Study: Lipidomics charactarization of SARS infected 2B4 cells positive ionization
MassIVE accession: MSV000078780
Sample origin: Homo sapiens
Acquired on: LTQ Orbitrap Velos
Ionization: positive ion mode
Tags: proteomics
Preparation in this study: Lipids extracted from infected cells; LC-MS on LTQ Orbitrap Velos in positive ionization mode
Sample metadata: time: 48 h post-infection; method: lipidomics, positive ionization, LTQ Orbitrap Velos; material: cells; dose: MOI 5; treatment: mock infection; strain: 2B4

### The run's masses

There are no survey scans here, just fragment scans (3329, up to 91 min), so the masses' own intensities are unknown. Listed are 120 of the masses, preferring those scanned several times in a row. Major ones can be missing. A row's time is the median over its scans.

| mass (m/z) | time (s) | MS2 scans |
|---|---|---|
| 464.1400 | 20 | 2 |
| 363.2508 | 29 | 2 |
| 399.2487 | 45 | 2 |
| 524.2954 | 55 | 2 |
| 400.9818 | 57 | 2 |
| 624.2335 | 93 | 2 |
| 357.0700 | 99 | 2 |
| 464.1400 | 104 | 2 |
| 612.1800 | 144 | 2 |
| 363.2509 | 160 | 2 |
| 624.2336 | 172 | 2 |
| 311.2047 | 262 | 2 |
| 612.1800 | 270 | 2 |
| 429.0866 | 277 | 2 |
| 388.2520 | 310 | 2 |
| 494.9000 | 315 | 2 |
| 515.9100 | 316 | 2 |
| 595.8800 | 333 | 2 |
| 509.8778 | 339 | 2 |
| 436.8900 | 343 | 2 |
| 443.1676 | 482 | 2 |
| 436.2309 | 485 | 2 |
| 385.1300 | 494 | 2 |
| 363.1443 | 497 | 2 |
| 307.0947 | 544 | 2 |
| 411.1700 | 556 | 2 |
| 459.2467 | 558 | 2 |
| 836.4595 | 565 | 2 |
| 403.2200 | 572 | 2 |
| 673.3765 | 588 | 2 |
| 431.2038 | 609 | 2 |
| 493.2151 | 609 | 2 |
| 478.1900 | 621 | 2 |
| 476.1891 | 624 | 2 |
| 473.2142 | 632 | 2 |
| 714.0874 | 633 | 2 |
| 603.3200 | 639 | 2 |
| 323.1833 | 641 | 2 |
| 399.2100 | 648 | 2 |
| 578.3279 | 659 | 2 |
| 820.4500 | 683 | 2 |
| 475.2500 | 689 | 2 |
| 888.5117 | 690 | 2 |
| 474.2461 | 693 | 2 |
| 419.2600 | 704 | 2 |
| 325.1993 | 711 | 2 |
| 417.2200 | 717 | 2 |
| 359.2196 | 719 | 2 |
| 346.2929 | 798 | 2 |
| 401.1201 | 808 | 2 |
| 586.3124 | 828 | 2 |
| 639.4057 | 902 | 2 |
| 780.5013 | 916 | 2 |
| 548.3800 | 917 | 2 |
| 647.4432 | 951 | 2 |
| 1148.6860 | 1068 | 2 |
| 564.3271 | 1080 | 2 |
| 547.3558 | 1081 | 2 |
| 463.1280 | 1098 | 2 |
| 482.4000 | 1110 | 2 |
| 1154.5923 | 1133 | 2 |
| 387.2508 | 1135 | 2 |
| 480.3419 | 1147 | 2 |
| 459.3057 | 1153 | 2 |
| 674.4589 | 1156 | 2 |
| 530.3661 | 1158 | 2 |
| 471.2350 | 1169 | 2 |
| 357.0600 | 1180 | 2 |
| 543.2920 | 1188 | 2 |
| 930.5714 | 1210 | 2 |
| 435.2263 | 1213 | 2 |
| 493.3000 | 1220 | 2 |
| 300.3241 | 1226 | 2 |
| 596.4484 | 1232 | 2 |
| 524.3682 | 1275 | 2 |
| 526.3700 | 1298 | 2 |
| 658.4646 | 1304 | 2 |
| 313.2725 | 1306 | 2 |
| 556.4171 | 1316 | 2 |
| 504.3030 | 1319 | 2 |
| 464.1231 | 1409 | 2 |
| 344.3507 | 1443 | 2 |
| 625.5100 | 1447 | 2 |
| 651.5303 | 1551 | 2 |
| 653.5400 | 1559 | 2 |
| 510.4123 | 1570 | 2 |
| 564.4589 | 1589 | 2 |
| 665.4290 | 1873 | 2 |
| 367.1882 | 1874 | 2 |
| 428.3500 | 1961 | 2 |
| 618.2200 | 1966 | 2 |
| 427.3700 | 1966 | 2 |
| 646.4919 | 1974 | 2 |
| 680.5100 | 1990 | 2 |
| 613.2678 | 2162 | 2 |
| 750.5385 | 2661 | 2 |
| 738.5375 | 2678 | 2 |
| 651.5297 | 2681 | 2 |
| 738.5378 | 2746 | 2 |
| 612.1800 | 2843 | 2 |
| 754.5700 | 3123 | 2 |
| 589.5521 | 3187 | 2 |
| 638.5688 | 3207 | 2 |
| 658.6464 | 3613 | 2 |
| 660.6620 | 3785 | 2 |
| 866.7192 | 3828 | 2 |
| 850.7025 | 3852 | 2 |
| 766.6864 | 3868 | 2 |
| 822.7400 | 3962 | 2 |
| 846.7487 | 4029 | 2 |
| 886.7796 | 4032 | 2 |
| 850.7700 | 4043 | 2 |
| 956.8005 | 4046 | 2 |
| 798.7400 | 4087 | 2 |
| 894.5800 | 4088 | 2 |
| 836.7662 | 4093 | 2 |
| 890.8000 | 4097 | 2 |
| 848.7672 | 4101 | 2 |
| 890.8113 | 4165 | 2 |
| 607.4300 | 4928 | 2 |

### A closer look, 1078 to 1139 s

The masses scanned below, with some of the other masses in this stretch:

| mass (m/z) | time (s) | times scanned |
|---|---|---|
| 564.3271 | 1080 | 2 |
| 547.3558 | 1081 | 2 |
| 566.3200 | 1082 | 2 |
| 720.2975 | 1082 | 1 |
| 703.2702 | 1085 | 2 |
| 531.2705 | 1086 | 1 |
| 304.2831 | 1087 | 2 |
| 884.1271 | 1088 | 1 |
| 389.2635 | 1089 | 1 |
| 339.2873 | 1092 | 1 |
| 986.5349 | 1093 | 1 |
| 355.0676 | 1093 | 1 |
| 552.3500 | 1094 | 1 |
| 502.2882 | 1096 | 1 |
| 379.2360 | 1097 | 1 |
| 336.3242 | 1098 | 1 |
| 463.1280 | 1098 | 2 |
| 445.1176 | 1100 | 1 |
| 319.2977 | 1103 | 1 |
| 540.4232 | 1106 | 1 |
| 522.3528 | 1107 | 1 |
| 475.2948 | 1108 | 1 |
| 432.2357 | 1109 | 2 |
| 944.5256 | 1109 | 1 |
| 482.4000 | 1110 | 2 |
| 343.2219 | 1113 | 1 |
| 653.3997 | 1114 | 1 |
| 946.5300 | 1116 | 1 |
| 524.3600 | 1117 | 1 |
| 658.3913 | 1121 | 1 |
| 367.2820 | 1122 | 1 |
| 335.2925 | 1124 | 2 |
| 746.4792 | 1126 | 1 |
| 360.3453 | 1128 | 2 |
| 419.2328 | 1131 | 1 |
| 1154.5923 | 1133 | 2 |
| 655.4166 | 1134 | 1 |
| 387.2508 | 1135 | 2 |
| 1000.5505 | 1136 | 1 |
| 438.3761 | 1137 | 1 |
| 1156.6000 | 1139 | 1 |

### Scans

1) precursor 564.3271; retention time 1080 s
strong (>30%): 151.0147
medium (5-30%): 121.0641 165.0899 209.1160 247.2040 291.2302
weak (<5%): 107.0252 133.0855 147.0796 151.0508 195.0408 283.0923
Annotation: Tentative formulas, best first: C27H51NO9P+ 0.75. The first would be C27H50NO9P as [M+H]+. If C27H51NO9P+: assigned product ions: 291.2302 C19H31O2+, 247.2040 C17H27O+, 209.1160 C12H17O3+, 195.0408 C6H12O5P+, 165.0899 C10H13O2+, 151.0147 C4H8O4P+, 147.0796 C10H11O+, 121.0641 C8H9O+.

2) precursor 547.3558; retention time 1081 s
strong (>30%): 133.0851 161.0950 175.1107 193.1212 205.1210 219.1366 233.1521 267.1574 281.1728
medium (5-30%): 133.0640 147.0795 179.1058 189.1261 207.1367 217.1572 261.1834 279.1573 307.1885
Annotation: Low-mass fragments fit 133.0851 C6H13O3+. Commonly read as 133.0851 (polyethylene glycol unit), though other structures fit. Tentative formulas, best first: C27H51N2O9+ 0.41.

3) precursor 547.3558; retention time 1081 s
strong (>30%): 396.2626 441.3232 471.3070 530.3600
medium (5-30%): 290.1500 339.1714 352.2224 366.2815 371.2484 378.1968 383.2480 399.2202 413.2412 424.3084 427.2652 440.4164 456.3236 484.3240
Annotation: Tentative formulas, best first: C28H55N2O4S2+ 0.09.

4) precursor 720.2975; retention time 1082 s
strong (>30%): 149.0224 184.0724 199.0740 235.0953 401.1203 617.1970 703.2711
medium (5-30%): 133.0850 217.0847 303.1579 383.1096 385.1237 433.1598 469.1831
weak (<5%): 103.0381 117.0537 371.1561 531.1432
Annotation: Losses from the precursor: NH3 to 703.2711. Tentative formulas, best first: C37H47NNaO12+ 0.12; C40H50NO7S2+ 0.11.

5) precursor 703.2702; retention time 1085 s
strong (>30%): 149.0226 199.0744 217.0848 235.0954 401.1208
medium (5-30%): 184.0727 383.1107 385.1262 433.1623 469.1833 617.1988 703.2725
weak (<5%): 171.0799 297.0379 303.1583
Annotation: Tentative formulas, best first: C39H43O12+ 0.64. The first would be C39H42O12 as [M+H]+. If C39H43O12+: fragments: 617.1988 C34H33O11+, 469.1833 C26H29O8+, 433.1623 C26H25O6+, 401.1208 C21H21O8+, 385.1262 C21H21O7+, 383.1107 C21H19O7+, 303.1583 C18H23O4+, 297.0379 C16H9O6+, 235.0954 C13H15O4+, 217.0848 C13H13O3+, 199.0744 C13H11O2+, 149.0226 C8H5O3+.

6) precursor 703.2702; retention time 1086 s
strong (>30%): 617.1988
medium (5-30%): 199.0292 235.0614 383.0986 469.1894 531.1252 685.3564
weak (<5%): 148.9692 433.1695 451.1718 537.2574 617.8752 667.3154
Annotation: Tentative formulas, best first: C37H43ClF3N2O6+ 0.84. The first would be C37H42ClF3N2O6 as [M+H]+. If C37H43ClF3N2O6+: peaks explained: 617.1988 C32H33ClF3N2O5+, 531.1252 C27H23ClF3N2O4+, 235.0614 C12H12ClN2O+.

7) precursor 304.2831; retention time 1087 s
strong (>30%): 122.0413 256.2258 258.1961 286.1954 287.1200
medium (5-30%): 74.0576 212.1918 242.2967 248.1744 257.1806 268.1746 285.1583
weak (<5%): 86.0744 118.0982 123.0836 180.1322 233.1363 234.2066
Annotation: Ion formula probably C17H38NO3+. A better scan would help confirm this. Some main peaks are unassigned, so the spectrum may be mixed.

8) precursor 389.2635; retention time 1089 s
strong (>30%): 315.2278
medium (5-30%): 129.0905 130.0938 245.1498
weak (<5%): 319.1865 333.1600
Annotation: Low-mass fragments fit 129.0905 C7H13O2+. Tentative formulas, best first: C22H38NaO4+ 0.15.

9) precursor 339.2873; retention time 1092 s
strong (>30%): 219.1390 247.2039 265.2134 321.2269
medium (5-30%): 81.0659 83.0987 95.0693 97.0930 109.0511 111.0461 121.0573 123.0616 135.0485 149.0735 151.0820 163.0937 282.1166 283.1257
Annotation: Ion formula probably C21H39O3+. Some main peaks are unassigned, so the spectrum may be mixed.

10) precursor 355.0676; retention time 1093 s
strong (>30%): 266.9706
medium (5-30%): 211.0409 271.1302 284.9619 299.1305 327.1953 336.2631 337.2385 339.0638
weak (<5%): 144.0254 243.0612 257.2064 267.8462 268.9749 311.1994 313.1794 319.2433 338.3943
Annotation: Reads as siloxane background ion. A better scan would help confirm this. Confidence 0.93.

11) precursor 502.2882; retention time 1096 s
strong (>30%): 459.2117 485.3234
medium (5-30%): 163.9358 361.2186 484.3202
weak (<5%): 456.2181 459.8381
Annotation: Ion formula C23H46NNaO7P+; adduct and structure open. A better scan would help confirm this. Some main peaks are unassigned, so the spectrum may be mixed.

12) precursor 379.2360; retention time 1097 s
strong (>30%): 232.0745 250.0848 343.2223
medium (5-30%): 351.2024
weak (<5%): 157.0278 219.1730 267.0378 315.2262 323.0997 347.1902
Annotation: Likely Octocrylene, CCCCC(CC)COC(=O)C(C#N)=C(c1ccccc1)c1ccccc1 (C24H27NO2, [M+NH4]+).

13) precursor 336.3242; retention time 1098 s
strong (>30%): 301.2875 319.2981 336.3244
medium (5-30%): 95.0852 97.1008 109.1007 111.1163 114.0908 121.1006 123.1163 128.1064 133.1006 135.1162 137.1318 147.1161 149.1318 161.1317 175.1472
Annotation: Ion formula C22H42NO+; adduct and structure open. Confidence 0.99.
Annotated peaks: 95.0852 = C7H11+ | 97.1008 = C7H13+ | 109.1007 = C8H13+ | 111.1163 = C8H15+ | 114.0908 = C6H12NO+ | 121.1006 = C9H13+ | 123.1163 = C9H15+ | 128.1064 = C7H14NO+ | 133.1006 = C10H13+ | 135.1162 = C10H15+ | 137.1318 = C10H17+ | 147.1161 = C11H15+ | 149.1318 = C11H17+ | 161.1317 = C12H17+ | 175.1472 = C13H19+ | 301.2875 = C22H37+ (loss of H2O + NH3) | 319.2981 = C22H39O+ (loss of NH3) | 336.3244 = C22H42NO+ precursor

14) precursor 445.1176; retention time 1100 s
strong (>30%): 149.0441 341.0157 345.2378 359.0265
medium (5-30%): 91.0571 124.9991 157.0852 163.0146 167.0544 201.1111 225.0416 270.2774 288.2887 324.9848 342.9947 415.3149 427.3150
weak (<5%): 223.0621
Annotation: Reads as siloxane background ion. Confidence 0.95.

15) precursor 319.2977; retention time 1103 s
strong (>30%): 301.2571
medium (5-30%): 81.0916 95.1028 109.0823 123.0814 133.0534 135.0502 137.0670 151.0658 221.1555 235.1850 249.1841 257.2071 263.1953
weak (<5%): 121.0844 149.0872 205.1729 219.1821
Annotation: Ion formula C22H39O+; adduct and structure open. A better scan would help confirm this. Some main peaks are unassigned, so the spectrum may be mixed.

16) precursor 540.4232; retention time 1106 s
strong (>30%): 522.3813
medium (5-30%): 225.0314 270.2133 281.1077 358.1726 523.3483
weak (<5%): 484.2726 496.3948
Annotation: Ion formula probably C31H58NO6+. A better scan would help confirm this. Some main peaks are unassigned, so the spectrum may be mixed.

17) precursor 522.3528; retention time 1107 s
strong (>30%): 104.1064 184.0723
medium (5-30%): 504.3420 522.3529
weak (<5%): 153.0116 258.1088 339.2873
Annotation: Lipid: LPC 18:1 (C26H52NO7P, [M+H]+). The chain is known only by its carbons and double bonds.
Annotated peaks: 104.1064 = C5H14NO+ | 184.0723 = C5H15NO4P+ | 504.3420 = C26H51NO6P+ (loss of H2O) | 522.3529 = C26H53NO7P+ precursor

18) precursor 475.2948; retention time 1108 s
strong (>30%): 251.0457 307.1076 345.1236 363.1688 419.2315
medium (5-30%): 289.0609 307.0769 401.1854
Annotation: Ion C28H44O4P+, likely [M+H]+ of C28H43O4P; structure open. Confidence 0.96. Likely class: Organic phosphoric acids and derivatives.
Structure candidates for C28H43O4P [M+H]+, most likely first: bis(2,4-ditert-butylphenyl) hydrogen phosphate, CC(C)(C)c1ccc(OP(=O)(O)Oc2ccc(C(C)(C)C)cc2C(C)(C)C)c(C(C)(C)C)c1, p=34% | none of these, p=66%
Annotated peaks: 251.0457 = C12H12O4P+ | 307.1076 = C16H20O4P+ | 363.1688 = C20H28O4P+ | 419.2315 = C24H36O4P+ (loss of C4H8)

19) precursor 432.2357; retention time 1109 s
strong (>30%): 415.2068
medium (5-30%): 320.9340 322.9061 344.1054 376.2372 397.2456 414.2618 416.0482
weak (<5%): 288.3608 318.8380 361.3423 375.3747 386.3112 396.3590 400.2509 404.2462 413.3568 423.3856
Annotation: Unknown.

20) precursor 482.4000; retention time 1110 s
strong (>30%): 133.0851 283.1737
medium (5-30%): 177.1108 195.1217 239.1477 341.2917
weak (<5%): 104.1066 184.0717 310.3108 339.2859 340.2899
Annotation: Ion C25H56NO7+, likely [M+NH4]+ of C25H52O7; structure open. A better scan would help confirm this. Confidence 0.70.
Structure candidates for C25H52O7 [M+NH4]+, most likely first: CCCCCCCCCCCCCOCCOCCOCCOCCOCCOCCO, p=17% | CCCCCCCCCCCC(C)OCCOCCOCCOCCOCCOCCO (in silico), p=6% | none of these, p=77%
Annotated peaks: 195.1217 = C8H19O5+ | 239.1477 = C10H23O6+ | 283.1737 = C12H27O7+

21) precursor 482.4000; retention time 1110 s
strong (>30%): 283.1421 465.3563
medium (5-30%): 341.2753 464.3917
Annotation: Ion formula probably C25H56NO7+. A better scan would help confirm this. Some main peaks are unassigned, so the spectrum may be mixed.

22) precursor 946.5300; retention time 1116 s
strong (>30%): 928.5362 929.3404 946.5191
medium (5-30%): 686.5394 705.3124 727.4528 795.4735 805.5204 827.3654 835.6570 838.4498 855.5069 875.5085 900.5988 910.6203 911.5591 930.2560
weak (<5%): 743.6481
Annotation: Ion formula probably C47H80NO18+. A better scan would help confirm this.

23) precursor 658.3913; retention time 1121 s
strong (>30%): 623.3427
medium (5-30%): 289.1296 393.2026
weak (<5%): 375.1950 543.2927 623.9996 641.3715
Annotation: Ion formula probably C37H56NO9+. A better scan would help confirm this.

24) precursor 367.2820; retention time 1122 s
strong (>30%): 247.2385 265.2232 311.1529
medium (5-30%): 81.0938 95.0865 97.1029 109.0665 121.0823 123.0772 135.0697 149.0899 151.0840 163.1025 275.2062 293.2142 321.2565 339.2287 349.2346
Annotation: Ion formula probably C22H39O4+. A better scan would help confirm this. Some main peaks are unassigned, so the spectrum may be mixed.

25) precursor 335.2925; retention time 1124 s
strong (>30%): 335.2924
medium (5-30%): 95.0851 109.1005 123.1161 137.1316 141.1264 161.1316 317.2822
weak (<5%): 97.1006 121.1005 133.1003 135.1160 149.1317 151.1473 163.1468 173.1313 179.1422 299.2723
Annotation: Ion C22H39O2+, likely [M+H]+ of C22H38O2; structure open. Confidence 0.85. Likely class: Fatty Acyls.
Annotated peaks: 95.0851 = C7H11+ | 97.1006 = C7H13+ | 109.1005 = C8H13+ | 121.1005 = C9H13+ | 123.1161 = C9H15+ | 133.1003 = C10H13+ | 135.1160 = C10H15+ | 137.1316 = C10H17+ | 141.1264 = C9H17O+ | 149.1317 = C11H17+ | 151.1473 = C11H19+ | 161.1316 = C12H17+ | 163.1468 = C12H19+ | 173.1313 = C13H17+ | 179.1422 = C12H19O+ | 299.2723 = C22H35+ (loss of 2 H2O) | 317.2822 = C22H37O+ (loss of H2O) | 335.2924 = C22H39O2+ precursor

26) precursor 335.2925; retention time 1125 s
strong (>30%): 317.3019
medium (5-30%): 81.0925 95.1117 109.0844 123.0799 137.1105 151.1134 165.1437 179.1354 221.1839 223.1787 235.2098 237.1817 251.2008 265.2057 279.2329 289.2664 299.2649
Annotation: Ion formula C22H39O2+; adduct and structure open. A better scan would help confirm this. Some main peaks are unassigned, so the spectrum may be mixed.

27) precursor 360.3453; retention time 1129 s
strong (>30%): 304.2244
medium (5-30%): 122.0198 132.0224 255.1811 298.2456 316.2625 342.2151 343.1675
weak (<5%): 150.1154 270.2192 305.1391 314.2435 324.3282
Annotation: Ion formula probably C21H46NO3+. Some main peaks are unassigned, so the spectrum may be mixed.

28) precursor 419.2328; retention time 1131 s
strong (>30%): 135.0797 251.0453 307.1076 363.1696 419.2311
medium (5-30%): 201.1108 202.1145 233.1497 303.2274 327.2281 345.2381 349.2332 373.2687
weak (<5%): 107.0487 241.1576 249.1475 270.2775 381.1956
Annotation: Ion C24H36O4P+, likely [M+H]+ of C24H35O4P; structure open. Confidence 0.77.
Annotated peaks: 107.0487 = C7H7O+ | 135.0797 = C9H11O+ | 251.0453 = C12H12O4P+ | 307.1076 = C16H20O4P+ | 363.1696 = C20H28O4P+ (loss of C4H8) | 419.2311 = C24H36O4P+ precursor

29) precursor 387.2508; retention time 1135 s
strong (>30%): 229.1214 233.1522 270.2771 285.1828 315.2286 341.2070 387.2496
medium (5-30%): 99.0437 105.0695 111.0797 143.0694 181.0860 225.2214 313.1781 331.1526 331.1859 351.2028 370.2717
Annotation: Ion formula probably C24H35O4+. Confidence 0.75.
Annotated peaks: 99.0437 = C5H7O2+ | 105.0695 = C8H9+ | 111.0797 = C7H11O+ | 143.0694 = C7H11O3+ | 181.0860 = C10H13O3+ | 229.1214 = C15H17O2+ | 233.1522 = C15H21O2+ | 285.1828 = C19H25O2+ | 313.1781 = C20H25O3+ (loss of C4H10O) | 387.2496 = C24H35O4+ precursor

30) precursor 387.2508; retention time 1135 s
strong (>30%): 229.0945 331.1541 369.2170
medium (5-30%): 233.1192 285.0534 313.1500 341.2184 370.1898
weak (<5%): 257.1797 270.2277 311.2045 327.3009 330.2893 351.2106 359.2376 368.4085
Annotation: Ion formula probably C24H35O4+. A better scan would help confirm this. Some main peaks are unassigned, so the spectrum may be mixed.

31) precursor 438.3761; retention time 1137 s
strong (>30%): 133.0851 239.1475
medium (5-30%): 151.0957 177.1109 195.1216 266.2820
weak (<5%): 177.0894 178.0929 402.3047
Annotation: Ion C23H52NO6+, likely [M+NH4]+ of C23H48O6; structure open. Confidence 0.96. Likely class: Organooxygen compounds.
Structure candidates for C23H48O6 [M+NH4]+, most likely first: CCCCCCCCCCCC(C)OCCOCCOCCOCCOCCO (in silico), p=14% | 2-[2-[2-[2-(2-tridecoxyethoxy)ethoxy]ethoxy]ethoxy]ethanol, CCCCCCCCCCCCCOCCOCCOCCOCCOCCO, p=10% | none of these, p=76%
Annotated peaks: 151.0957 = C6H15O4+ | 195.1216 = C8H19O5+ | 239.1475 = C10H23O6+

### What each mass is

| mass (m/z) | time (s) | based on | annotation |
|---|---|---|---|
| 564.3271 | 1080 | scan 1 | unassigned |
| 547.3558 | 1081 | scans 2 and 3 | unassigned |
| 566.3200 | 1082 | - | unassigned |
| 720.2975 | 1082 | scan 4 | unassigned |
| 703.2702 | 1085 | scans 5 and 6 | unassigned |
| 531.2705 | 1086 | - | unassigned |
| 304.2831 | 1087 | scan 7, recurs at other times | tentatively C17H38NO3+ (the spectrum may be mixed) (perhaps background, or a peak's tail) |
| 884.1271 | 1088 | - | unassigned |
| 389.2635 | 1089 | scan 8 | unassigned |
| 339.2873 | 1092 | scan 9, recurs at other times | tentatively C21H39O3+ (the spectrum may be mixed) (perhaps background, or a peak's tail) |
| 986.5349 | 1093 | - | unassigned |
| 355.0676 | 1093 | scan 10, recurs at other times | probably a siloxane background ion (perhaps background, or a peak's tail) |
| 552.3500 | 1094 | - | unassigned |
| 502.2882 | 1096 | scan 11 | probably C23H46NNaO7P+ (the spectrum may be mixed) |
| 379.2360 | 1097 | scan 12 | likely Octocrylene, C24H27NO2 [M+NH4]+, usually a lab contaminant |
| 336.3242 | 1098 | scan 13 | C22H42NO+ |
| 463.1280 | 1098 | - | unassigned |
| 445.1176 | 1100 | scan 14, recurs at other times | probably a siloxane background ion (perhaps background, or a peak's tail) |
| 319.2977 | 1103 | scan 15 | probably C22H39O+ (the spectrum may be mixed) |
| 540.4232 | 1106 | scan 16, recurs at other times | tentatively C31H58NO6+ (the spectrum may be mixed) (perhaps background, or a peak's tail) |
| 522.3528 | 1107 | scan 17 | LPC 18:1, C26H52NO7P [M+H]+ |
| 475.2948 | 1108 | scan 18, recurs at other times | probably C28H43O4P [M+H]+ (perhaps background, or a peak's tail) |
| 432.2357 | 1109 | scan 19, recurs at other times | unassigned (perhaps background, or a peak's tail) |
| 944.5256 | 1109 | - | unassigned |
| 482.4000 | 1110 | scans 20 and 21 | probably C25H52O7 [M+NH4]+ |
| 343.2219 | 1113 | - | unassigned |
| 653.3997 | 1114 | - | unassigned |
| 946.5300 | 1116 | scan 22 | tentatively C47H80NO18+ |
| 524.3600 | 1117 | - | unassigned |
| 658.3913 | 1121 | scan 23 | tentatively C37H56NO9+ |
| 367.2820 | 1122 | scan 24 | tentatively C22H39O4+ (the spectrum may be mixed) |
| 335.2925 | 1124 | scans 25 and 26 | probably C22H38O2 [M+H]+ |
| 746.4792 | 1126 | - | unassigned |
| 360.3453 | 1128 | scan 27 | tentatively C21H46NO3+ (the spectrum may be mixed) |
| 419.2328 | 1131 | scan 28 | probably C24H35O4P [M+H]+ |
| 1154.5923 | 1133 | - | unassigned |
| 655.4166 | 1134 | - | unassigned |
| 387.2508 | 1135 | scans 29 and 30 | tentatively C24H35O4+ |
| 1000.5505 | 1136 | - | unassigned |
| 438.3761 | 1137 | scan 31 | probably C23H48O6 [M+NH4]+ |
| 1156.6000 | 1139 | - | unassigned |